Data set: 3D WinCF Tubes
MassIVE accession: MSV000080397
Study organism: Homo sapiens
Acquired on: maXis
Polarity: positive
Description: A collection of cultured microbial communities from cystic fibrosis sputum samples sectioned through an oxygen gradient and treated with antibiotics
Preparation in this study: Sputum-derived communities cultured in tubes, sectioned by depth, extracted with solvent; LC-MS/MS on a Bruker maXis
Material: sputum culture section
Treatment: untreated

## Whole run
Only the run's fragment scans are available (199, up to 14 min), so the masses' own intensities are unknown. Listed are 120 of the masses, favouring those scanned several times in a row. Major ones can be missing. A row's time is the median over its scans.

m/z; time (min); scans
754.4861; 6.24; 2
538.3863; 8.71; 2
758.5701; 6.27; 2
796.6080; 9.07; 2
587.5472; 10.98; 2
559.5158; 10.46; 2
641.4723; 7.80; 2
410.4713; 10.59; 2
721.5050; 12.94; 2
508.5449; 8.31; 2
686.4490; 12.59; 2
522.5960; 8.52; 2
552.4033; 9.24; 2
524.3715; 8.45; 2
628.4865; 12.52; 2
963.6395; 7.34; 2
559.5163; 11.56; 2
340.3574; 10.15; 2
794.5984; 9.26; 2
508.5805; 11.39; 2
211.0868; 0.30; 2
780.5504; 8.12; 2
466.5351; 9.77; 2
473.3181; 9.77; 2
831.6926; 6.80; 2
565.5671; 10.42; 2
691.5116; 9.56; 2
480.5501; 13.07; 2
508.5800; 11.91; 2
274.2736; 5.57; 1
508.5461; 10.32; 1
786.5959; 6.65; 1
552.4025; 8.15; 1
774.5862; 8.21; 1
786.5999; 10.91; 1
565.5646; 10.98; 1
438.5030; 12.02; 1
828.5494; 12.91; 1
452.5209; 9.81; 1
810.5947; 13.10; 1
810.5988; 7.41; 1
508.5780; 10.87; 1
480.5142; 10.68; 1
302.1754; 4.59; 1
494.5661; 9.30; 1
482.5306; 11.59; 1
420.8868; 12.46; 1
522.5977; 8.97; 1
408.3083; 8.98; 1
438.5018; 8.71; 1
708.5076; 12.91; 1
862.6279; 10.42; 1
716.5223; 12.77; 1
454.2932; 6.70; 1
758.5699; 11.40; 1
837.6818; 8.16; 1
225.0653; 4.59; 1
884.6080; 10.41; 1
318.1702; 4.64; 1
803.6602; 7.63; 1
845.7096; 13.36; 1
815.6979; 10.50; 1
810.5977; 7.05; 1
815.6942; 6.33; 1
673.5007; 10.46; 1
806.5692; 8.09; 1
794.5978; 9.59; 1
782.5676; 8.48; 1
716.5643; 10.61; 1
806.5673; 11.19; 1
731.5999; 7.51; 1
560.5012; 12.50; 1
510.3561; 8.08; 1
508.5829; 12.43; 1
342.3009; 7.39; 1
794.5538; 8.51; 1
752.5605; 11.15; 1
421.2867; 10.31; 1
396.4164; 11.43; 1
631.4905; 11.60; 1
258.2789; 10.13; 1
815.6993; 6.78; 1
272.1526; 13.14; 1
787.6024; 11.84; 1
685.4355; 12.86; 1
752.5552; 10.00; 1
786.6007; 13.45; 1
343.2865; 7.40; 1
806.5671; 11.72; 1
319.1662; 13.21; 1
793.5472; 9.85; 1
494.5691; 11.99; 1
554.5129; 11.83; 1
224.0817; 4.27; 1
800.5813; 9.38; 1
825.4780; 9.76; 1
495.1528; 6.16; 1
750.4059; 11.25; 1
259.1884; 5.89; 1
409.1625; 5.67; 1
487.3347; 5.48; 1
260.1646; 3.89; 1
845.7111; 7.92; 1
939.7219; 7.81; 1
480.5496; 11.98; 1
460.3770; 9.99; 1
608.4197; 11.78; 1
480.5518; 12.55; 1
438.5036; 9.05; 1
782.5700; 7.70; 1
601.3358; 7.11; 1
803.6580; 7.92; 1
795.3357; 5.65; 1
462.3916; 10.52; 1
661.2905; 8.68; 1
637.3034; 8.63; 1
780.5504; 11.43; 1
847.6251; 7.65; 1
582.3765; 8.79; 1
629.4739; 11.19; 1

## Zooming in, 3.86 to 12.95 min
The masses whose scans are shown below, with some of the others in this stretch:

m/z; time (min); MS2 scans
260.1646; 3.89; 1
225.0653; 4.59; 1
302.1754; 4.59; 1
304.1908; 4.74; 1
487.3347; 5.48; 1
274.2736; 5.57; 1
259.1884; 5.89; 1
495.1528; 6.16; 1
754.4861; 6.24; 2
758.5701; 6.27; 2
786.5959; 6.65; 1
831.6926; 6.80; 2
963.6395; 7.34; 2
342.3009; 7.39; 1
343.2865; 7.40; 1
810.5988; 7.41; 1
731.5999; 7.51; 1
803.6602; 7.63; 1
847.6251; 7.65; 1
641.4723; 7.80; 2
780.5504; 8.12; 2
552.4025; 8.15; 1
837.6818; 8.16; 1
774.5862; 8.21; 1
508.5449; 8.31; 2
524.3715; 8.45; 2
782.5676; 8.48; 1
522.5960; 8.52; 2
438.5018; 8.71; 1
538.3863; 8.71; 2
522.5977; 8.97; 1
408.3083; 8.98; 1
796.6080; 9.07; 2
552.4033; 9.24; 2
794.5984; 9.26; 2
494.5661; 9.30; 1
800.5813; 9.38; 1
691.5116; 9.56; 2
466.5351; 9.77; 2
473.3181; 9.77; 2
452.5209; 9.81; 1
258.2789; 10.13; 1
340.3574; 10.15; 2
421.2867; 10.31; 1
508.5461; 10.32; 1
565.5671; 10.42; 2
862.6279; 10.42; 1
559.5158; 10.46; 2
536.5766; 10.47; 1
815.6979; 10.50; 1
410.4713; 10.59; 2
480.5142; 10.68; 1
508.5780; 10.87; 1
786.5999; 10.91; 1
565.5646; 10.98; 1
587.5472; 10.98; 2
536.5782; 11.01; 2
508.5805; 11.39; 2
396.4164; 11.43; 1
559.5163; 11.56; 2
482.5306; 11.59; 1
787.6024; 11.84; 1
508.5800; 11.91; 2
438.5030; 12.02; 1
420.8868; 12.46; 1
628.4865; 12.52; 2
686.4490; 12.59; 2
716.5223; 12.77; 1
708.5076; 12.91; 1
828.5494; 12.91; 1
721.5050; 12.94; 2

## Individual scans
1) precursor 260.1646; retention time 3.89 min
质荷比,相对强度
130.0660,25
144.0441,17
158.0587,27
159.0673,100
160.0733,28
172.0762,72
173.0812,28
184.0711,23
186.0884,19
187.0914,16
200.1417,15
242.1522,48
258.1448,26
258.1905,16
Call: Likely formula C16H21NO2 ([M+H]+, ion C16H22NO2+).
Chance of each structure for C16H21NO2 [M+H]+: 2-(7-hydroxyheptyl)-1H-quinolin-4-one, O=c1cc(CCCCCCCO)[nH]c2ccccc12 10%; other 90%
Peak formulas, by exact mass: 242.1522 C16H20NO+ (H2O lost); 200.1417 C14H18N+ (C2H4O2 lost); 172.0762 C11H10NO+ (C5H12O lost); 158.0587 C10H8NO+ (C6H14O lost); 144.0441 C9H6NO+ (C7H16O lost); 130.0660 C9H8N+ (C7H14O2 lost)

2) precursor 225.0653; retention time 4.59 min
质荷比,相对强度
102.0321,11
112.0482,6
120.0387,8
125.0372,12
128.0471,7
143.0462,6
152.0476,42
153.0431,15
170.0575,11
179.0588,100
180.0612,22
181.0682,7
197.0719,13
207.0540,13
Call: [M+H]+ of C13H8N2O2; a weak lead is phenazine-1-carboxylic acid, O=C(O)c1cccc2nc3ccccc3nc12 or something close to it.
Peak formulas, by exact mass: 207.0540 C13H7N2O+ (H2O lost); 197.0719 C12H9N2O+ (CO lost); 179.0588 C12H7N2+ (CH2O2 lost); 152.0476 C11H6N+ (C2H3NO2 lost); 102.0321 C7H4N+ (C6H5NO2 lost)

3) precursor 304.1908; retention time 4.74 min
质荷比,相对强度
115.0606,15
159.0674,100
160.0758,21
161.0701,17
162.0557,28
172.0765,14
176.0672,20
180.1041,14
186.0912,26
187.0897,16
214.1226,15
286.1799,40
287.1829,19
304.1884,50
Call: Ion formula probably C18H26NO3+.
Peak formulas, by exact mass: 304.1884 precursor; 286.1799 C18H24NO2+ (H2O lost); 214.1226 C14H16NO+ (C4H10O2 lost); 186.0912 C12H12NO+ (C6H14O2 lost); 172.0765 C11H10NO+ (C7H16O2 lost); 162.0557 C9H8NO2+ (C9H18O lost); 160.0758 C10H10NO+ (C8H16O2 lost)

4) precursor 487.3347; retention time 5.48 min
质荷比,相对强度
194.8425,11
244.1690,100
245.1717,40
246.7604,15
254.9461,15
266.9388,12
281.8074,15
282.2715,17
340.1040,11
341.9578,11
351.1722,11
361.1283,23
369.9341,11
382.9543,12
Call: Ion formula probably C32H43N2O2+. A better scan would help confirm this. Much of the strong signal is not assigned to this ion.

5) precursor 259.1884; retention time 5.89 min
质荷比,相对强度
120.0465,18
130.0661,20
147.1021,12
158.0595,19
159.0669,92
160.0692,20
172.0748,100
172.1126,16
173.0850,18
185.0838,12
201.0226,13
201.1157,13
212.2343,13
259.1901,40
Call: Likely formula C17H23NO ([M+H]+, ion C17H24NO+). What was isolated is the M+1 isotope of that ion.

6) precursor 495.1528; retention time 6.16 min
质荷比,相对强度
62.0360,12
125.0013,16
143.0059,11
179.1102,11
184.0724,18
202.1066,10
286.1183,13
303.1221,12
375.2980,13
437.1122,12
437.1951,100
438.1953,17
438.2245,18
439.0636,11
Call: No confident formula. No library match.

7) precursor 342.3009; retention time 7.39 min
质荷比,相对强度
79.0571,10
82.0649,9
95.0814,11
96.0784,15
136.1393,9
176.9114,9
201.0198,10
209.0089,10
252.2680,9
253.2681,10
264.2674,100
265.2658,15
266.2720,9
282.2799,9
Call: A weak lead: Cer 20:1;O2, C20H39NO3, [M+H]+.
Peak formulas, by exact mass: 282.2799 C18H36NO+ (C2H4O2 lost); 264.2674 C18H34N+ (C2H6O3 lost); 252.2680 C17H34N+ (C3H6O3 lost); 82.0649 C5H8N+

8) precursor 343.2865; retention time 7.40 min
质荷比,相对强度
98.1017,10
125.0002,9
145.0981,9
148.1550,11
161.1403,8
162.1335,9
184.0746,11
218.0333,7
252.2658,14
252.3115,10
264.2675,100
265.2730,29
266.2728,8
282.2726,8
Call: No confident formula. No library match.

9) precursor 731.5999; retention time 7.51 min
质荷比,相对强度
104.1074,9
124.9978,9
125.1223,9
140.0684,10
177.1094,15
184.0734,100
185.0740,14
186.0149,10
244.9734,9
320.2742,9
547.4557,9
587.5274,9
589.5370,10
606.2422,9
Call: Ion formula probably C41H84N2O6P+. A better scan would help confirm this.
Peak formulas, by exact mass: 547.4557 C30H64N2O4P+ (C11H20O2 lost); 186.0149 C3H9NO6P+; 124.9978 C4HN2O3+; 104.1074 C5H14NO+

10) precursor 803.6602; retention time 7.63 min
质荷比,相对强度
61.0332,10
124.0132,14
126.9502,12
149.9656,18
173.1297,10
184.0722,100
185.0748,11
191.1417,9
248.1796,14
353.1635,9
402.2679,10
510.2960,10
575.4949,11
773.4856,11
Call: A weak lead: SM 40:1;O3, C45H91N2O7P, [M+H]+.

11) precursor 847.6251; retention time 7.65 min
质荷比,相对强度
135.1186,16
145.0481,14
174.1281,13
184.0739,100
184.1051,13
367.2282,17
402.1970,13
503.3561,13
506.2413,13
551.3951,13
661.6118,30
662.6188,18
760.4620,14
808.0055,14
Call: Appears at about the same time as scan 10, and together they fit one molecule, C45H91N2O7P, as [M+H]+ there and [M+2Na-H]+ here. Going by this scan only: A weak lead: PS 40:1, C46H88NO10P, [M+H]+. What was isolated is the M+1 isotope of that ion.

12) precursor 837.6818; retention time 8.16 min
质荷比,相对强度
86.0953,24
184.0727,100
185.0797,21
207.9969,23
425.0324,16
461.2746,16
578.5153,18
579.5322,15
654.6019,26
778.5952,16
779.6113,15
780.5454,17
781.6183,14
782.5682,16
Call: Ion formula probably C49H94N2O6P+.

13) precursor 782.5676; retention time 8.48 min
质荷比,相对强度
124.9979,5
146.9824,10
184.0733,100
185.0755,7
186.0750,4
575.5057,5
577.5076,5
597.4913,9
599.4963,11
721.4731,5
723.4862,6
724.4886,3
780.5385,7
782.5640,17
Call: Ion formula probably C44H81NO8P+.
Peak formulas, by exact mass: 782.5640 precursor; 575.5057 C37H67O4+; 146.9824 C4H4O4P+

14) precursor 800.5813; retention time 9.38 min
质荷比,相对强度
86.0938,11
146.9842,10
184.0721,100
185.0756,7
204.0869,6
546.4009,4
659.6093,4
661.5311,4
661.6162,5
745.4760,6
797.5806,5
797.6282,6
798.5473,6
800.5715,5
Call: Probably PC 36:3;O, C44H82NO9P, as [M+H]+.
Peak formulas, by exact mass: 800.5715 precursor; 661.6162 C43H81O4+ (CH2NO5P lost); 661.5311 C41H74O4P+ (C3H9NO5 lost); 204.0869 C8H14NO5+; 146.9842 C4H4O4P+

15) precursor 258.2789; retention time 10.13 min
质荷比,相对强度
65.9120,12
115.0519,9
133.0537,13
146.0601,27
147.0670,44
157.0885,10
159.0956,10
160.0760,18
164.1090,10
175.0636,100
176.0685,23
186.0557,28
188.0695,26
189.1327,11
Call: Ion formula probably C16H36NO+. Much of the strong signal is not assigned to this ion.

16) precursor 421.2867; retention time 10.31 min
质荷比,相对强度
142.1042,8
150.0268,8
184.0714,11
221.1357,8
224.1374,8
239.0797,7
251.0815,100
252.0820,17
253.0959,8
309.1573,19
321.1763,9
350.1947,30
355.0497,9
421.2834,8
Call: Ion formula probably C27H37N2O2+.
Chance of each structure for C27H36N2O2 [M+H]+: CCCCC(CC)CNc1ccc(NCCC(C)C)c2c1C(=O)c1ccccc1C2=O 18%; 1-(2-ethylhexylamino)-4-(pentylamino)anthracene-9,10-dione, CCCCCNc1ccc(NCC(CC)CCCC)c2c1C(=O)c1ccccc1C2=O 13%; other 69%
Peak formulas, by exact mass: 421.2834 precursor; 309.1573 C19H21N2O2+ (C8H16 lost); 253.0959 C15H13N2O2+ (C12H24 lost); 251.0815 C15H11N2O2+ (C12H26 lost); 239.0797 C14H11N2O2+ (C13H26 lost)

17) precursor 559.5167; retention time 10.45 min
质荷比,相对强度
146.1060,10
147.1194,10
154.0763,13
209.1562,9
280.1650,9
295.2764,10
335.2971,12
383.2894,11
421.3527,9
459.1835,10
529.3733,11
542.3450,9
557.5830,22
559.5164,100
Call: Ion formula probably C34H68N2NaO2+. This ion alone may not settle the call.

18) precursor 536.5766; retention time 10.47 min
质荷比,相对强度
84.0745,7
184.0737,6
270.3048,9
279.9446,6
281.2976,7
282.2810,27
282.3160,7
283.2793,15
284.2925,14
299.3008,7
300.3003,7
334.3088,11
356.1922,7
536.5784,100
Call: Ion formula probably C36H74NO+.

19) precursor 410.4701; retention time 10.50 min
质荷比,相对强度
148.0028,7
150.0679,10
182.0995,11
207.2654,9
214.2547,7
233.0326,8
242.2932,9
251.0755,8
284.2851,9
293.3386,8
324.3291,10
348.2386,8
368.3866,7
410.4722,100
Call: Ion formula probably C28H60N+. A better scan would help confirm this.

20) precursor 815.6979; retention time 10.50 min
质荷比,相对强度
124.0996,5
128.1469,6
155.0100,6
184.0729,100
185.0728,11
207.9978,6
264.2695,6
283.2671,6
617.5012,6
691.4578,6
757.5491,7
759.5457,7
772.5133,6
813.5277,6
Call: Probably SM 42:1;O2, C47H95N2O6P, as [M+H]+.
Peak formulas, by exact mass: 617.5012 C34H70N2O5P+ (C13H26O lost); 264.2695 C18H34N+; 155.0100 C3H8O5P+

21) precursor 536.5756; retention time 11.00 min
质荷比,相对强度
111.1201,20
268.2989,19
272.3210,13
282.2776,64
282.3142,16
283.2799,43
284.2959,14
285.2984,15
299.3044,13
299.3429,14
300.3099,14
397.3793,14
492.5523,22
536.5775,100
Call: Ion formula probably C36H74NO+. Much of the strong signal is not assigned to this ion.

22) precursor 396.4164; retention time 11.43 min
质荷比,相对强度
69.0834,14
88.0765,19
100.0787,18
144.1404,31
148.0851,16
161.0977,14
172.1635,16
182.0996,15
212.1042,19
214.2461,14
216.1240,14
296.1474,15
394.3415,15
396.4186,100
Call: Small ions: 88.0765 C4H10NO+. No confident formula. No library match.

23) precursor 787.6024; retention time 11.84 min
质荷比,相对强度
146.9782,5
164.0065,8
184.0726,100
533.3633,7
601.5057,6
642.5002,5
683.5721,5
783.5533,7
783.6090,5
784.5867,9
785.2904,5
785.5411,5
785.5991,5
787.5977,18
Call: Ion formula probably C43H84N2O8P+.

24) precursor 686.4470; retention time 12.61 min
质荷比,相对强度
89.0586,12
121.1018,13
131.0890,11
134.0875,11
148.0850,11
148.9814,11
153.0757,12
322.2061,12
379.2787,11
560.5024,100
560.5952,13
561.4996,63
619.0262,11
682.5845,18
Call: Small ions: 121.1018 C9H13+, 89.0586 C4H9O2+. No confident formula. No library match.

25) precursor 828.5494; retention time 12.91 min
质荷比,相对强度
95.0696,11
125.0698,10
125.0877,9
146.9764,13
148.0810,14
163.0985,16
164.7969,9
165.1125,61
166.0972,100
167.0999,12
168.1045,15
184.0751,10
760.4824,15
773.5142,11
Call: A weak lead: PC 38:6, C46H80NO8P, [M+Na]+. This ion alone may not settle the call.
Peak formulas, by exact mass: 773.5142 C45H74O8P+; 760.4824 C41H72NNaO8P+ (C5H8 lost); 165.1125 C7H17O4+

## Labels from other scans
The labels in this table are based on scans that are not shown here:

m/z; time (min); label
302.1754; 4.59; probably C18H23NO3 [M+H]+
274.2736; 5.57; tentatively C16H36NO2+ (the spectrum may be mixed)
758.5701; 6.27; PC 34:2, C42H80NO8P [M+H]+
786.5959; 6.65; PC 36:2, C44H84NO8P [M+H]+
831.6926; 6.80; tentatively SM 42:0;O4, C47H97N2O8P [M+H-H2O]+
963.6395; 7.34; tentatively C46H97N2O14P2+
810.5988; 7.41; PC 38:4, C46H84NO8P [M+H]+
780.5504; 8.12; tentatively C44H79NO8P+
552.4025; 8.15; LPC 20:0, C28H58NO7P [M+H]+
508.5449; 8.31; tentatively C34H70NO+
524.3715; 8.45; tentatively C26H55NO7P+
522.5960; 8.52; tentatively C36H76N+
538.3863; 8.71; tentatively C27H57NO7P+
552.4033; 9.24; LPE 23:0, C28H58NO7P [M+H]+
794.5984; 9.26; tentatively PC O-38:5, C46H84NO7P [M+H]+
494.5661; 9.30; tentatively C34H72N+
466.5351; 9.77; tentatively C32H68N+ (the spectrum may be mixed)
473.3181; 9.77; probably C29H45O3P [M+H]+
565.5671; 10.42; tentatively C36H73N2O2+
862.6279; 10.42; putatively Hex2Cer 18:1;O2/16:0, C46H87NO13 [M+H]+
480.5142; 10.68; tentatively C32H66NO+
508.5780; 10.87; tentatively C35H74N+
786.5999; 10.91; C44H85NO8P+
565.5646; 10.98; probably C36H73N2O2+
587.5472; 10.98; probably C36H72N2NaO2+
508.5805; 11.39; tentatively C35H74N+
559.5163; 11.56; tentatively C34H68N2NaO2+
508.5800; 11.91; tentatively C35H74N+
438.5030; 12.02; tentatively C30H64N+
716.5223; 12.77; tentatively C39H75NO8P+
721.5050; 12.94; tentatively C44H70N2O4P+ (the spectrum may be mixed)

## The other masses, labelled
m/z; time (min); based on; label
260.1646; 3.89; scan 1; probably C16H21NO2 [M+H]+
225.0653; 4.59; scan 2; tentatively phenazine-1-carboxylic acid or an isomer, C13H8N2O2 [M+H]+
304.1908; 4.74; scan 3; tentatively C18H26NO3+
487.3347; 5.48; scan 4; tentatively C32H43N2O2+ (the spectrum may be mixed)
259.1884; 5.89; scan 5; perhaps an isotope peak of C17H24NO+
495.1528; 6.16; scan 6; unknown
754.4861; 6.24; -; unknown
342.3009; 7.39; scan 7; tentatively Cer 20:1;O2, C20H39NO3 [M+H]+
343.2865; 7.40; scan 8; unknown
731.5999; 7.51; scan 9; tentatively C41H84N2O6P+
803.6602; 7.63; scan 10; tentatively SM 40:1;O3, C45H91N2O7P [M+H]+
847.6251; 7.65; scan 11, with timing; probably [M+2Na-H]+ of the molecule that gives 803.6602 (tentatively SM 40:1;O3)
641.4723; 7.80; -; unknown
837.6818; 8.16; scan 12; tentatively C49H94N2O6P+
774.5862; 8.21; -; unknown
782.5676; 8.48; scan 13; tentatively C44H81NO8P+
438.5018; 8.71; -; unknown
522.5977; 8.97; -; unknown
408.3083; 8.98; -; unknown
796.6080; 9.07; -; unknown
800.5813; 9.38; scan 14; likely PC 36:3;O, C44H82NO9P [M+H]+
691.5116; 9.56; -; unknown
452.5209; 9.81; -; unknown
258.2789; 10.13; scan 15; tentatively C16H36NO+ (the spectrum may be mixed)
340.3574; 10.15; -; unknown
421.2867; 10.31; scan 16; tentatively C27H37N2O2+
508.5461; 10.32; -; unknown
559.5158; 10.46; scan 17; tentatively C34H68N2NaO2+
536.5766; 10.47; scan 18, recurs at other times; tentatively C36H74NO+ (perhaps background, or a peak's tail)
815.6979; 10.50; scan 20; likely SM 42:1;O2, C47H95N2O6P [M+H]+
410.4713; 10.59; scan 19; tentatively C28H60N+
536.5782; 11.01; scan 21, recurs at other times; tentatively C36H74NO+ (the spectrum may be mixed) (perhaps background, or a peak's tail)
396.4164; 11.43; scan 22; unknown
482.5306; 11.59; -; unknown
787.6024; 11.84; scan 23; tentatively C43H84N2O8P+
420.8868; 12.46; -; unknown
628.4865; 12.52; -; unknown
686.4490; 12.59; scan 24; unknown
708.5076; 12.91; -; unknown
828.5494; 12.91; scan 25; tentatively PC 38:6, C46H80NO8P [M+Na]+

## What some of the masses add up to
- At 7.63 min, 2 masses probably come from one molecule, tentatively SM 40:1;O3 (C45H91N2O7P): 803.6602 [M+H]+ and 847.6251 [M+2Na-H]+.